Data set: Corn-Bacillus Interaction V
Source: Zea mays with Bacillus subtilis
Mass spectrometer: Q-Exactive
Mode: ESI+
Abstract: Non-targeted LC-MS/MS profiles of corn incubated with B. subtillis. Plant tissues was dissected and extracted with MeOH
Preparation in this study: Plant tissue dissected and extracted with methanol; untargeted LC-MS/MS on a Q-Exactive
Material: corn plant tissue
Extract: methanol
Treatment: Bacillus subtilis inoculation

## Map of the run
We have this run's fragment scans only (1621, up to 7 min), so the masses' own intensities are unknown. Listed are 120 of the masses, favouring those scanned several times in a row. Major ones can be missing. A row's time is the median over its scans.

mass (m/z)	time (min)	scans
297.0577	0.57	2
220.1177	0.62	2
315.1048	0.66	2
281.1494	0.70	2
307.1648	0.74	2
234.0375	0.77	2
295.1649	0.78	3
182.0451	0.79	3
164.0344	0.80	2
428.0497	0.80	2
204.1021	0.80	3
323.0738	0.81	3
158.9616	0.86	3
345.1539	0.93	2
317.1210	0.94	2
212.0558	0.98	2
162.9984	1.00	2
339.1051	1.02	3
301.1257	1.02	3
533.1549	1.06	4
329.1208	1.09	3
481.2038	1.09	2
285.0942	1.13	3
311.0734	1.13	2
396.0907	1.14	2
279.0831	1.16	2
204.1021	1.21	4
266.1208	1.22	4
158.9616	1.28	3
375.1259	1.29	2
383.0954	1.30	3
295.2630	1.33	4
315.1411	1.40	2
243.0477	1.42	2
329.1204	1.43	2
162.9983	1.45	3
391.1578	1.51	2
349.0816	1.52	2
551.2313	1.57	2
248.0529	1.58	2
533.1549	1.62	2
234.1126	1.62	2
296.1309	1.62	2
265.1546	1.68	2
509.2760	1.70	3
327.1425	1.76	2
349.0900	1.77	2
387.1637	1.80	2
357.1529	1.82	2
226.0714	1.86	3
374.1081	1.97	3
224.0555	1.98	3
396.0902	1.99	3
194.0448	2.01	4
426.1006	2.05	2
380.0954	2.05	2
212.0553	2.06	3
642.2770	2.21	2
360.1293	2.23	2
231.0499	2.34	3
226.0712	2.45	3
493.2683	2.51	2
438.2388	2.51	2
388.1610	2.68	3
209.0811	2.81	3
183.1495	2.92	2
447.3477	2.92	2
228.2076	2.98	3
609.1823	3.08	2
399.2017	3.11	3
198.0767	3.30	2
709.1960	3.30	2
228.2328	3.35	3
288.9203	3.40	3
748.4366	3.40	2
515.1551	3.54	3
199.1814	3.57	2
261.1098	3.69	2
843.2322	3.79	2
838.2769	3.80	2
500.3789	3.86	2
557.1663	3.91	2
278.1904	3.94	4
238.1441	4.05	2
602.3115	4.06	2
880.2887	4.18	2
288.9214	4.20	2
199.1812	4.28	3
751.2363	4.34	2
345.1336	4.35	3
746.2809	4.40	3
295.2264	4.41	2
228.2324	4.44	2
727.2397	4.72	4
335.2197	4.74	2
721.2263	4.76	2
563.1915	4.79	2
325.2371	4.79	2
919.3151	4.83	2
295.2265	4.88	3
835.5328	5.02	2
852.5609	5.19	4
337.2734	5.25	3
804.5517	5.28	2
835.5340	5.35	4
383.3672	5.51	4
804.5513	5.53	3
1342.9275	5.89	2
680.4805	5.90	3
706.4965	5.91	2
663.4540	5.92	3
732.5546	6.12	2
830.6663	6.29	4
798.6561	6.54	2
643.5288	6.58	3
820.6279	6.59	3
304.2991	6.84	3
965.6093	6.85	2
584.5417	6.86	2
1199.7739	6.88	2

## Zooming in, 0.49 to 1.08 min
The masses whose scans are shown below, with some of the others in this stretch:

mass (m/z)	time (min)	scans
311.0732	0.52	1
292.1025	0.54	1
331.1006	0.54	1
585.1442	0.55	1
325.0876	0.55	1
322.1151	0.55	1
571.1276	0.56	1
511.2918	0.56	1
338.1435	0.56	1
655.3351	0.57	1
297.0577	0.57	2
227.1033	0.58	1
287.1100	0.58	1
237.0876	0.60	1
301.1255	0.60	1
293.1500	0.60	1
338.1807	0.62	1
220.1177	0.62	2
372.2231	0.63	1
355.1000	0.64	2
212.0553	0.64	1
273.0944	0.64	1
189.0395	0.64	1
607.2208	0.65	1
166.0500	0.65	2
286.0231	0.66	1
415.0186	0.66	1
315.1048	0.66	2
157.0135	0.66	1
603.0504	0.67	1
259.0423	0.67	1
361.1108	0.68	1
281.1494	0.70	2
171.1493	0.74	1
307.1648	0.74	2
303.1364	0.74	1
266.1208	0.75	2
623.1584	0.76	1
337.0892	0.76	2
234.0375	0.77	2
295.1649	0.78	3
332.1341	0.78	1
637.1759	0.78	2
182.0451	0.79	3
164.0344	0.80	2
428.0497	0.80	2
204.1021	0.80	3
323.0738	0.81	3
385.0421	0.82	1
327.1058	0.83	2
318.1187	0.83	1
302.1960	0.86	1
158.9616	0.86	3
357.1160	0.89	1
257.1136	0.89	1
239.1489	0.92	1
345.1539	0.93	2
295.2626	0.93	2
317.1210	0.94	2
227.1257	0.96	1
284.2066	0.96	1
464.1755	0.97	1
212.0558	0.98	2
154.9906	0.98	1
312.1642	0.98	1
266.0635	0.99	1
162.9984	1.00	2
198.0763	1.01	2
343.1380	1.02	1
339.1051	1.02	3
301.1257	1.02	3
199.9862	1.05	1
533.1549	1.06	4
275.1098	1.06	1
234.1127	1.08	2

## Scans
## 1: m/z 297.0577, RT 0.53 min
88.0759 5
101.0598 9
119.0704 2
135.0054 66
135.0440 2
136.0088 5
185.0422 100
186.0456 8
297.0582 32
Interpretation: Ion formula probably C11H14NaO8+.
Peaks: 101.0598 = C5H9O2+; 135.0054 = C5H4NaO3+; 185.0422 = C6H10NaO5+; 297.0582 = precursor
Structure candidates for C11H14O8 [M+Na]+, most likely first: O=C(OC1OC(CO)C(O)C(O)C1O)c1ccco1 (in silico) (0.13); Erigeroside, O=c1ccocc1OC1OC(CO)C(O)C(O)C1O (0.03); something else (0.84)

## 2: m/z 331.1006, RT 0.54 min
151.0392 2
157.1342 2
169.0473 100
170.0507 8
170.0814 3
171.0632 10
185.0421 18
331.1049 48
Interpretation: C12H20NaO9+; most likely C12H20O9 as [M+Na]+. No structure assigned.
Peaks: 169.0473 = C6H10NaO4+; 171.0632 = C6H12NaO4+; 185.0421 = C6H10NaO5+

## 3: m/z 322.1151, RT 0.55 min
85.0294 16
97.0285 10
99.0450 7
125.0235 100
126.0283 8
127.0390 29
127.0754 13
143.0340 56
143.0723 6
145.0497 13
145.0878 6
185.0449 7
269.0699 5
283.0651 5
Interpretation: Ion formula probably C12H20NO9+. A better scan would help confirm this.
Peaks: 85.0294 = C4H5O2+; 97.0285 = C5H5O2+; 99.0450 = C5H7O2+; 125.0235 = C6H5O3+; 127.0390 = C6H7O3+; 127.0754 = C7H11O2+; 143.0340 = C6H7O4+; 145.0497 = C6H9O4+; 185.0449 = C8H9O5+
Structure candidates for C12H16O9 [M+NH4]+, most likely first: O=C(O)c1ccc(COC2OC(CO)C(O)C(O)C2O)o1 (in silico) (0.12); something else (0.88)

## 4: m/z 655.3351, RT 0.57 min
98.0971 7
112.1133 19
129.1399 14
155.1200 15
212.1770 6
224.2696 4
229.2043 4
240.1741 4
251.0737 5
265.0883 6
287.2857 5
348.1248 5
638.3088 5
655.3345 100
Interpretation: C34H47N4O9+; most likely C34H46N4O9 as [M+H]+. No structure assigned.

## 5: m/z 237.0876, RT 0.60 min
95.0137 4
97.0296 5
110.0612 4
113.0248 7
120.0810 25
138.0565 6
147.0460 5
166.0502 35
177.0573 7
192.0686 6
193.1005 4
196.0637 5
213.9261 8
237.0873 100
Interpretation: [M+H]+ of C11H12N2O4; best candidate, uncertain: Formylkynurenine, NC(CC(=O)c1ccccc1NC=O)C(=O)O. A better scan would help confirm this.
Peaks: 95.0137 = C5H3O2+; 120.0810 = C8H10N+; 166.0502 = C8H8NO3+ loss of C3H5NO; 237.0873 = precursor
Structure candidates for C11H12N2O4 [M+H]+, most likely first: Formylkynurenine, NC(CC(=O)c1ccccc1NC=O)C(=O)O (0.54); 4-(2-aminophenyl)-2-formamido-4-oxobutanoic acid, Nc1ccccc1C(=O)CC(NC=O)C(=O)O (0.03); something else (0.43)

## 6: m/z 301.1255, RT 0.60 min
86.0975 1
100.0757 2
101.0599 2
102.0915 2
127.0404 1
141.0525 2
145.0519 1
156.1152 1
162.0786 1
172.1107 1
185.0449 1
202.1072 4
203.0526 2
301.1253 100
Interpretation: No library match. Formula: undetermined. By mass alone: 102.0915 C5H12NO+, 101.0599 C5H9O2+.

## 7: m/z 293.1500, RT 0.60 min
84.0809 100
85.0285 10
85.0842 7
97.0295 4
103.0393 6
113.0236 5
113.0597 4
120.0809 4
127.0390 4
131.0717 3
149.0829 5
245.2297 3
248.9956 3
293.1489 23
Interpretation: Ion formula probably C15H21N2O4+.
Peaks: 84.0809 = C5H10N+; 85.0285 = C4H5O2+; 103.0393 = C4H7O3+; 113.0236 = C5H5O3+; 113.0597 = C6H9O2+; 120.0809 = C8H10N+; 293.1489 = precursor

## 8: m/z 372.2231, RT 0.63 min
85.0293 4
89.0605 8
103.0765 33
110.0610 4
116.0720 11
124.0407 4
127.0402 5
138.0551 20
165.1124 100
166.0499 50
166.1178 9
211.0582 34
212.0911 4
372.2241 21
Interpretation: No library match. Formula: undetermined. By mass alone: 138.0551 C7H8NO2+, 89.0605 C4H9O2+.

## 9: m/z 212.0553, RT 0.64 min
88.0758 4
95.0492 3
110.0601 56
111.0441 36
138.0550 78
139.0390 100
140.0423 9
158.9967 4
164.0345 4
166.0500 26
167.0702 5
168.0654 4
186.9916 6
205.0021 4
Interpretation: Likely DIMBOA, COc1ccc2c(c1)OC(O)C(=O)N2O (C9H9NO5, [M+H]+).
Peaks: 110.0601 = C6H8NO+; 111.0441 = C6H7O2+; 138.0550 = C7H8NO2+ loss of C2H2O3; 139.0390 = C7H7O3+ loss of C2H3NO2; 164.0345 = C8H6NO3+ loss of CH4O2; 166.0500 = C8H8NO3+ loss of CH2O2
Structure candidates for C9H9NO5 [M+H]+, most likely first: DIMBOA, COc1ccc2c(c1)OC(O)C(=O)N2O (0.74); 2,5-dihydroxy-7-methoxy-4H-1,4-benzoxazin-3-one, COc1cc(O)c2c(c1)OC(O)C(=O)N2 (0.03); something else (0.23)

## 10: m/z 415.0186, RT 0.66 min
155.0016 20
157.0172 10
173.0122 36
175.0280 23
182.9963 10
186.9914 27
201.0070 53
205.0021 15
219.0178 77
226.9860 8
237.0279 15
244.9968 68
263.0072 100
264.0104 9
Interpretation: Likely metal adduct ion.

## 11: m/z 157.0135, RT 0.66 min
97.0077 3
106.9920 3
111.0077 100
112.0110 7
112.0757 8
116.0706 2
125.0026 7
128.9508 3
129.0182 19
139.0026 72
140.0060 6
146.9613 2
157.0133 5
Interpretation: [M+H-H2O]+ of C6H6O6; a weak lead is Aconitic acid, O=C(O)C=C(CC(=O)O)C(=O)O or something close to it.
Peaks: 111.0077 = C5H3O3+ loss of CH2O2; 129.0182 = C5H5O4+ loss of CO; 157.0133 = precursor

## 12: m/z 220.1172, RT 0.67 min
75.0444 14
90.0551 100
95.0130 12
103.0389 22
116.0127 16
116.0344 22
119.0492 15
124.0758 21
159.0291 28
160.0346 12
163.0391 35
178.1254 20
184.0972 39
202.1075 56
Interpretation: [M+H]+ of C9H17NO5; a weak lead is pantothenic acid, CC(C)(CO)C(O)C(=O)NCCC(=O)O or something close to it.
Peaks: 75.0444 = C3H7O2+; 90.0551 = C3H8NO2+; 95.0130 = C5H3O2+; 103.0389 = C4H7O3+; 116.0344 = C4H6NO3+; 119.0492 = C8H7O+; 124.0758 = C7H10NO+; 184.0972 = C9H14NO3+ loss of 2 H2O; 202.1075 = C9H16NO4+ loss of H2O
Structure candidates for C9H17NO5 [M+H]+, most likely first: pantothenic acid, CC(C)(CO)C(O)C(=O)NCCC(=O)O (0.25); something else (0.75)

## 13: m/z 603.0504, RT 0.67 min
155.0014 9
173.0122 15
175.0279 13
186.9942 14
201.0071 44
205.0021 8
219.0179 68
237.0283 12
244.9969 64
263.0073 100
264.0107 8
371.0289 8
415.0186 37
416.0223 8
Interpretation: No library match. Formula candidates: C19H25O18P2+ 0.11; C24H21NaO15P+ 0.11.

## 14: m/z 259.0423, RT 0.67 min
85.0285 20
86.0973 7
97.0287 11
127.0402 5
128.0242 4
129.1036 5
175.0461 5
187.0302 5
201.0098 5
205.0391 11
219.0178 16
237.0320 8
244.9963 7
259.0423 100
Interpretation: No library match. Formula: undetermined. By mass alone: 97.0287 C5H5O2+, 85.0285 C4H5O2+.

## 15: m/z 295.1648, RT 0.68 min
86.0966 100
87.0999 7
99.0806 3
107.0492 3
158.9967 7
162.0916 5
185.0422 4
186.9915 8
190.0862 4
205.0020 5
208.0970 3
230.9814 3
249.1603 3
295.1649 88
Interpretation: Likely H-Leu-Tyr-OH, CC(C)CC(N)C(=O)NC(Cc1ccc(O)cc1)C(=O)O or a close isomer (C15H22N2O4, [M+H]+). Class: Carboxylic acids and derivatives. A better scan would help confirm this.
Peaks: 86.0966 = C5H12N+; 162.0916 = C10H12NO+; 190.0862 = C11H12NO2+; 295.1649 = precursor
Structure candidates for C15H22N2O4 [M+H]+, most likely first: H-Leu-Tyr-OH, CC(C)CC(N)C(=O)NC(Cc1ccc(O)cc1)C(=O)O (0.17); Ile-Tyr, CCC(C)C(N)C(=O)NC(Cc1ccc(O)cc1)C(=O)O (0.11); something else (0.72)

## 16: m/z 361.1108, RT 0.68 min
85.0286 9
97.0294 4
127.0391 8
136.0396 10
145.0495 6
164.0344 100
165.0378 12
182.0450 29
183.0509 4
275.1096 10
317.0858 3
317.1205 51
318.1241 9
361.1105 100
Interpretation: C13H22NaO10+; most likely C13H22O10 as [M+Na]+. No structure assigned.

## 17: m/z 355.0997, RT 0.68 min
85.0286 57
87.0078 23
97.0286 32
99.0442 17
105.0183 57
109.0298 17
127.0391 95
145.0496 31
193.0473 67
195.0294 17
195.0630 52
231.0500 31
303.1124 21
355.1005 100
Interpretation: C14H20NaO9+; most likely C14H20O9 as [M+Na]+. No structure assigned.
Peaks: 85.0286 = C4H5O2+; 87.0078 = C3H3O3+; 97.0286 = C5H5O2+; 99.0442 = C5H7O2+; 105.0183 = C3H5O4+; 127.0391 = C6H7O3+; 145.0496 = C6H9O4+; 193.0473 = C8H10NaO4+; 195.0294 = C9H7O5+; 195.0630 = C8H12NaO4+; 231.0500 = C9H11O7+; 355.1005 = precursor
Structure candidates for C14H20O9 [M+Na]+, most likely first: Koaburaside, COc1cc(OC2OC(CO)C(O)C(O)C2O)cc(OC)c1O (0.07); Leonuriside A, COc1cc(O)cc(OC)c1OC1OC(CO)C(O)C(O)C1O (0.04); something else (0.89)

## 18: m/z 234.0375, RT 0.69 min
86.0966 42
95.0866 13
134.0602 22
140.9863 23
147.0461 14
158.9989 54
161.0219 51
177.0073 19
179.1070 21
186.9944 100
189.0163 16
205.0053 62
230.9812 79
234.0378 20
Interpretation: The ion is C9H9NNaO5+. Another ion of the same compound would help confirm this. Much of the strong signal is not assigned to this ion.

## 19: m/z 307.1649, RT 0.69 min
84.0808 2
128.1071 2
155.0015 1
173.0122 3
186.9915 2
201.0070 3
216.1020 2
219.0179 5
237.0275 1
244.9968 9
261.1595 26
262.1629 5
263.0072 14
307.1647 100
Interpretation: Reads as calcium adduct ion (CaC10H27N4O4+).

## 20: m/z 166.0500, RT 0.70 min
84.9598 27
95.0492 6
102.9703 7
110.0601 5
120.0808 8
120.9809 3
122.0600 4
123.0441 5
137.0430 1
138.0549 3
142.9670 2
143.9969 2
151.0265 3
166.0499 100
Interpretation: Ion formula probably C8H8NO3+. May be an in-source fragment.

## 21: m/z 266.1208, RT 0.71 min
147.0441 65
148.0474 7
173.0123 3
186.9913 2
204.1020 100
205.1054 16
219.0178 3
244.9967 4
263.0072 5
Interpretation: C14H20NO2S+; most likely C14H20NO2S as [M]+. No structure assigned.
Peaks: 147.0441 = C9H7O2+; 204.1020 = C12H14NO2+ loss of C2H6S
Structure candidates for C14H20NO2S [M]+, most likely first: C[S+](C)CCCNC(=O)C=Cc1ccc(O)cc1 (in silico) (0.24); something else (0.76)

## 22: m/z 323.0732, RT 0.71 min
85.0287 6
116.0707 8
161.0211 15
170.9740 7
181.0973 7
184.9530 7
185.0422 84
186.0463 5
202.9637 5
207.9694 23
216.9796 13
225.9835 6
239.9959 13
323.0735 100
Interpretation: C13H16NaO8+; most likely C13H16O8 as [M+Na]+. No structure assigned.
Peaks: 85.0287 = C4H5O2+; 161.0211 = C7H6NaO3+; 185.0422 = C6H10NaO5+; 323.0735 = precursor

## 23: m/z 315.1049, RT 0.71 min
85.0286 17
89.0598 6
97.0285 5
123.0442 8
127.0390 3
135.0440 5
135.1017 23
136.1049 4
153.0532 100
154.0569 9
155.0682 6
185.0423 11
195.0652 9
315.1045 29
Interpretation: Ion formula probably C12H20NaO8+. A better scan would help confirm this.
Peaks: 85.0286 = C4H5O2+; 89.0598 = C4H9O2+; 97.0285 = C5H5O2+; 123.0442 = C7H7O2+; 135.0440 = C8H7O2+; 135.1017 = C6H15O3+; 153.0532 = C6H10NaO3+; 155.0682 = C6H12NaO3+; 185.0423 = C6H10NaO5+; 195.0652 = C10H11O4+; 315.1045 = precursor

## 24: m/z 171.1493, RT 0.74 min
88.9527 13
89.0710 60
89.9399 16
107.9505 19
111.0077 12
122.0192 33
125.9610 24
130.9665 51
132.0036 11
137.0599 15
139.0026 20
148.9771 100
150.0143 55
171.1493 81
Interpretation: Ion formula probably C9H19N2O+. The call may need more than this one scan. Much of the strong signal is not assigned to this ion.

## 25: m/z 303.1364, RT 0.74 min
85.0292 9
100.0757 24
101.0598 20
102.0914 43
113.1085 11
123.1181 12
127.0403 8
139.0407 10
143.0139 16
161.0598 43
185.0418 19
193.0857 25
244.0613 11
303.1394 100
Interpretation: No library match. Formula: undetermined. By mass alone: 102.0914 C5H12NO+, 101.0598 C5H9O2+, 85.0292 C4H5O2+.

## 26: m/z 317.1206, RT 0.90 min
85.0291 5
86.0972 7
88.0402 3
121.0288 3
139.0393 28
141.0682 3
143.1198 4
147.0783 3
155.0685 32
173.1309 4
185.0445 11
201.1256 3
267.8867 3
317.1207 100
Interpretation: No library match. Formula: undetermined. Mass differences fit C6H10O5 to 155.0685. By mass alone: 139.0393 C7H7O3+, 88.0402 C3H6NO2+, 86.0972 C5H12N+, 85.0291 C4H5O2+.

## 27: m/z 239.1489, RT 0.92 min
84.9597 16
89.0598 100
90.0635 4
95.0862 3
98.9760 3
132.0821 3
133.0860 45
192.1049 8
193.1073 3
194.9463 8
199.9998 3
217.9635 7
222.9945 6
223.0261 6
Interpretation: [M+H]+ of C10H22O6; best candidate, uncertain: pentaethylene glycol, OCCOCCOCCOCCOCCO.
Peaks: 89.0598 = C4H9O2+; 133.0860 = C6H13O3+
Structure candidates for C10H22O6 [M+H]+, most likely first: pentaethylene glycol, OCCOCCOCCOCCOCCO (0.52); something else (0.48)

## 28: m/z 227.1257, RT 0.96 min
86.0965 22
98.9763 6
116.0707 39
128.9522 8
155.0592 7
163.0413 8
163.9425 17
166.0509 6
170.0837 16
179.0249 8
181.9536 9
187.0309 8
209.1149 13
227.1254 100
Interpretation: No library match. Formula: undetermined. Mass differences fit H2O to 209.1149. By mass alone: 86.0965 C5H12N+.

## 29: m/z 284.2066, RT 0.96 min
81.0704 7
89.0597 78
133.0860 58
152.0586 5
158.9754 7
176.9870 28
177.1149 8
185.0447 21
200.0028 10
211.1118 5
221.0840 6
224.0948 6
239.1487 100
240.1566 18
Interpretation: C12H30NO6+; most likely C12H26O6 as [M+NH4]+. No structure assigned. Class: Organooxygen compounds. A better scan would help confirm this.
Peaks: 81.0704 = C6H9+; 89.0597 = C4H9O2+; 133.0860 = C6H13O3+; 239.1487 = C10H23O6+ loss of C2H7N
Structure candidates for C12H26O6 [M+NH4]+, most likely first: 3,6,9,12,15-Pentaoxaheptadecan-1-ol, CCOCCOCCOCCOCCOCCO (0.49); something else (0.51)

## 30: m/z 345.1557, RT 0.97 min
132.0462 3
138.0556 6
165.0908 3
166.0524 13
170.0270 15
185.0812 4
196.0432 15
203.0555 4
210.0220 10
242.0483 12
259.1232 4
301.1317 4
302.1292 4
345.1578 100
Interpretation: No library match. Formula: undetermined. By mass alone: 138.0556 C7H8NO2+.

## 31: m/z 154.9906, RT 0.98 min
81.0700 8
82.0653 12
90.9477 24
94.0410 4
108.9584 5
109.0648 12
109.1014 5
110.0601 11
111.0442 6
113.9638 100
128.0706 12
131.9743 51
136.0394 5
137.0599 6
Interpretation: Likely inorganic or metal-containing ion.

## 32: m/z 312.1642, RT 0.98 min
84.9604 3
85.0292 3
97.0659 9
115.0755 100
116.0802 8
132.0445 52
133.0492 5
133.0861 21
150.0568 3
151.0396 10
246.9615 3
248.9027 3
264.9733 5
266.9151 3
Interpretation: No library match. Formula candidates: C16H26NO3S+ 0.10. By mass alone: 133.0861 C6H13O3+, 115.0755 C6H11O2+.

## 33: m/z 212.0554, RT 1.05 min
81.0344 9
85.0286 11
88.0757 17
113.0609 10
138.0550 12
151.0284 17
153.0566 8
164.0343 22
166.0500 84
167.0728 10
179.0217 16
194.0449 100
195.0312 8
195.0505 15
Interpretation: Likely DIMBOA, COc1ccc2c(c1)OC(O)C(=O)N2O (C9H9NO5, [M+H]+). Class: Benzoxazines.
Peaks: 81.0344 = C5H5O+; 85.0286 = C4H5O2+; 138.0550 = C7H8NO2+ loss of C2H2O3; 164.0343 = C8H6NO3+ loss of CH4O2; 166.0500 = C8H8NO3+ loss of CH2O2; 179.0217 = C8H5NO4+•; 194.0449 = C9H8NO4+ loss of H2O
Structure candidates for C9H9NO5 [M+H]+, most likely first: DIMBOA, COc1ccc2c(c1)OC(O)C(=O)N2O (0.76); something else (0.24)

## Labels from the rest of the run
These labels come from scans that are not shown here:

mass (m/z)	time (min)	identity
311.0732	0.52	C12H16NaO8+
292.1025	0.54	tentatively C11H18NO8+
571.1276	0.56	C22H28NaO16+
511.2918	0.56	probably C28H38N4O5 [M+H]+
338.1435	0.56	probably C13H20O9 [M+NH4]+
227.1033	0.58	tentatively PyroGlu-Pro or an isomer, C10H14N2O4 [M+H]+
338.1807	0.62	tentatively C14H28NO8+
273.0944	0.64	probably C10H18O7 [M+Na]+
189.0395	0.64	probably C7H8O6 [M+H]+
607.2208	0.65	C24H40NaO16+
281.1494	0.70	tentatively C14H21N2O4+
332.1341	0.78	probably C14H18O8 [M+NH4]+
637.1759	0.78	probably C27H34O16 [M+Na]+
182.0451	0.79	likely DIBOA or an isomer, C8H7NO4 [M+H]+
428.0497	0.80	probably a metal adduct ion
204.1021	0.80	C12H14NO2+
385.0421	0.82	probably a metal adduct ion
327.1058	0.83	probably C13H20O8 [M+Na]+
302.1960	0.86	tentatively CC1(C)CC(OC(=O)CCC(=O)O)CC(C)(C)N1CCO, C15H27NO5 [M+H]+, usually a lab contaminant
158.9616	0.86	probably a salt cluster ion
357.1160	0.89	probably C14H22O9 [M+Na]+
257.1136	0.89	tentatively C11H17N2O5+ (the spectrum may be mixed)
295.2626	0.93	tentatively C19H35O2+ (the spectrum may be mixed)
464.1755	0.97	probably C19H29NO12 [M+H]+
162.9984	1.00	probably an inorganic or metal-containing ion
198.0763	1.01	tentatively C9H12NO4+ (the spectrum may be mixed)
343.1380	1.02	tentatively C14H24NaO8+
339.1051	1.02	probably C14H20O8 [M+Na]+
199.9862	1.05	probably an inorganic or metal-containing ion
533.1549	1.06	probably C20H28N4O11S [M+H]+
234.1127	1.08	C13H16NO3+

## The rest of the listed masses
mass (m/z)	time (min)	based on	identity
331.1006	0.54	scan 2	probably C12H20O9 [M+Na]+
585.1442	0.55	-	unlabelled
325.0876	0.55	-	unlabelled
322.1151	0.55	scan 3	tentatively C12H20NO9+
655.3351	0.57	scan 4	probably C34H46N4O9 [M+H]+
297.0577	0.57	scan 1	tentatively C11H14NaO8+
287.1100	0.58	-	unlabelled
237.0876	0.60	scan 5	tentatively Formylkynurenine, C11H12N2O4 [M+H]+
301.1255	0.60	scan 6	unlabelled
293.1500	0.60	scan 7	tentatively C15H21N2O4+
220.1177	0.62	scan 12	tentatively pantothenic acid or an isomer, C9H17NO5 [M+H]+
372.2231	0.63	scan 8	unlabelled
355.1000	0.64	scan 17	probably C14H20O9 [M+Na]+
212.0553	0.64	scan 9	likely DIMBOA, C9H9NO5 [M+H]+
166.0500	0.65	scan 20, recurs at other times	tentatively C8H8NO3+ (perhaps background, or a peak's tail)
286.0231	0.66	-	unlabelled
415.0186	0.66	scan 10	probably a metal adduct ion
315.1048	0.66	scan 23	tentatively C12H20NaO8+
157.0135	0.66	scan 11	tentatively Aconitic acid or an isomer, C6H6O6 [M+H-H2O]+
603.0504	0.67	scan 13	unlabelled
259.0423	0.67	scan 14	unlabelled
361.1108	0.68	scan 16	probably C13H22O10 [M+Na]+
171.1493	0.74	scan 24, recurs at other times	tentatively C9H19N2O+ (the spectrum may be mixed) (perhaps background, or a peak's tail)
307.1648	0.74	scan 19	probably a calcium adduct ion
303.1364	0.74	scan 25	unlabelled
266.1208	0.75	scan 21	probably C14H20NO2S [M]+
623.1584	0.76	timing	probably [2M+Na]+ of the molecule that gives 323.0738 (C13H16O8)
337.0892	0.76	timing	probably [M+Na]+ of the molecule that gives 332.1341 (C14H18O8)
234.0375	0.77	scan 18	probably C9H9NNaO5+ (the spectrum may be mixed)
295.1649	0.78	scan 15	likely H-Leu-Tyr-OH or an isomer, C15H22N2O4 [M+H]+
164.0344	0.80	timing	probably [M+H-H2O]+ of the molecule that gives 182.0451 (likely DIBOA or an isomer)
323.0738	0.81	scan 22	probably C13H16O8 [M+Na]+
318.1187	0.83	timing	probably [M+NH4]+ of the molecule that gives 323.0738 (C13H16O8)
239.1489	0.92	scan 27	tentatively pentaethylene glycol, C10H22O6 [M+H]+, usually a lab contaminant
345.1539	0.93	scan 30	unlabelled
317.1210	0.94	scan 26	unlabelled
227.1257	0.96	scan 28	unlabelled
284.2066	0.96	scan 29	probably C12H26O6 [M+NH4]+
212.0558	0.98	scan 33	likely DIMBOA, C9H9NO5 [M+H]+
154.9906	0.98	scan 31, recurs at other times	probably an inorganic or metal-containing ion (perhaps background, or a peak's tail)
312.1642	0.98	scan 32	unlabelled
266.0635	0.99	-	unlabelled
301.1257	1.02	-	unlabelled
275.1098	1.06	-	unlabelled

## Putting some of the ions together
- At 0.78 min, 2 masses probably come from one molecule, C14H18O8: 332.1341 [M+NH4]+ and 337.0892 [M+Na]+.
- At 0.79 min, 2 masses probably come from one molecule, likely DIBOA or an isomer (C8H7NO4): 182.0451 [M+H]+ and 164.0344 [M+H-H2O]+.
- At 0.81 min, 3 masses probably come from one molecule, C13H16O8: 323.0738 [M+Na]+, 318.1187 [M+NH4]+ and 623.1584 [2M+Na]+.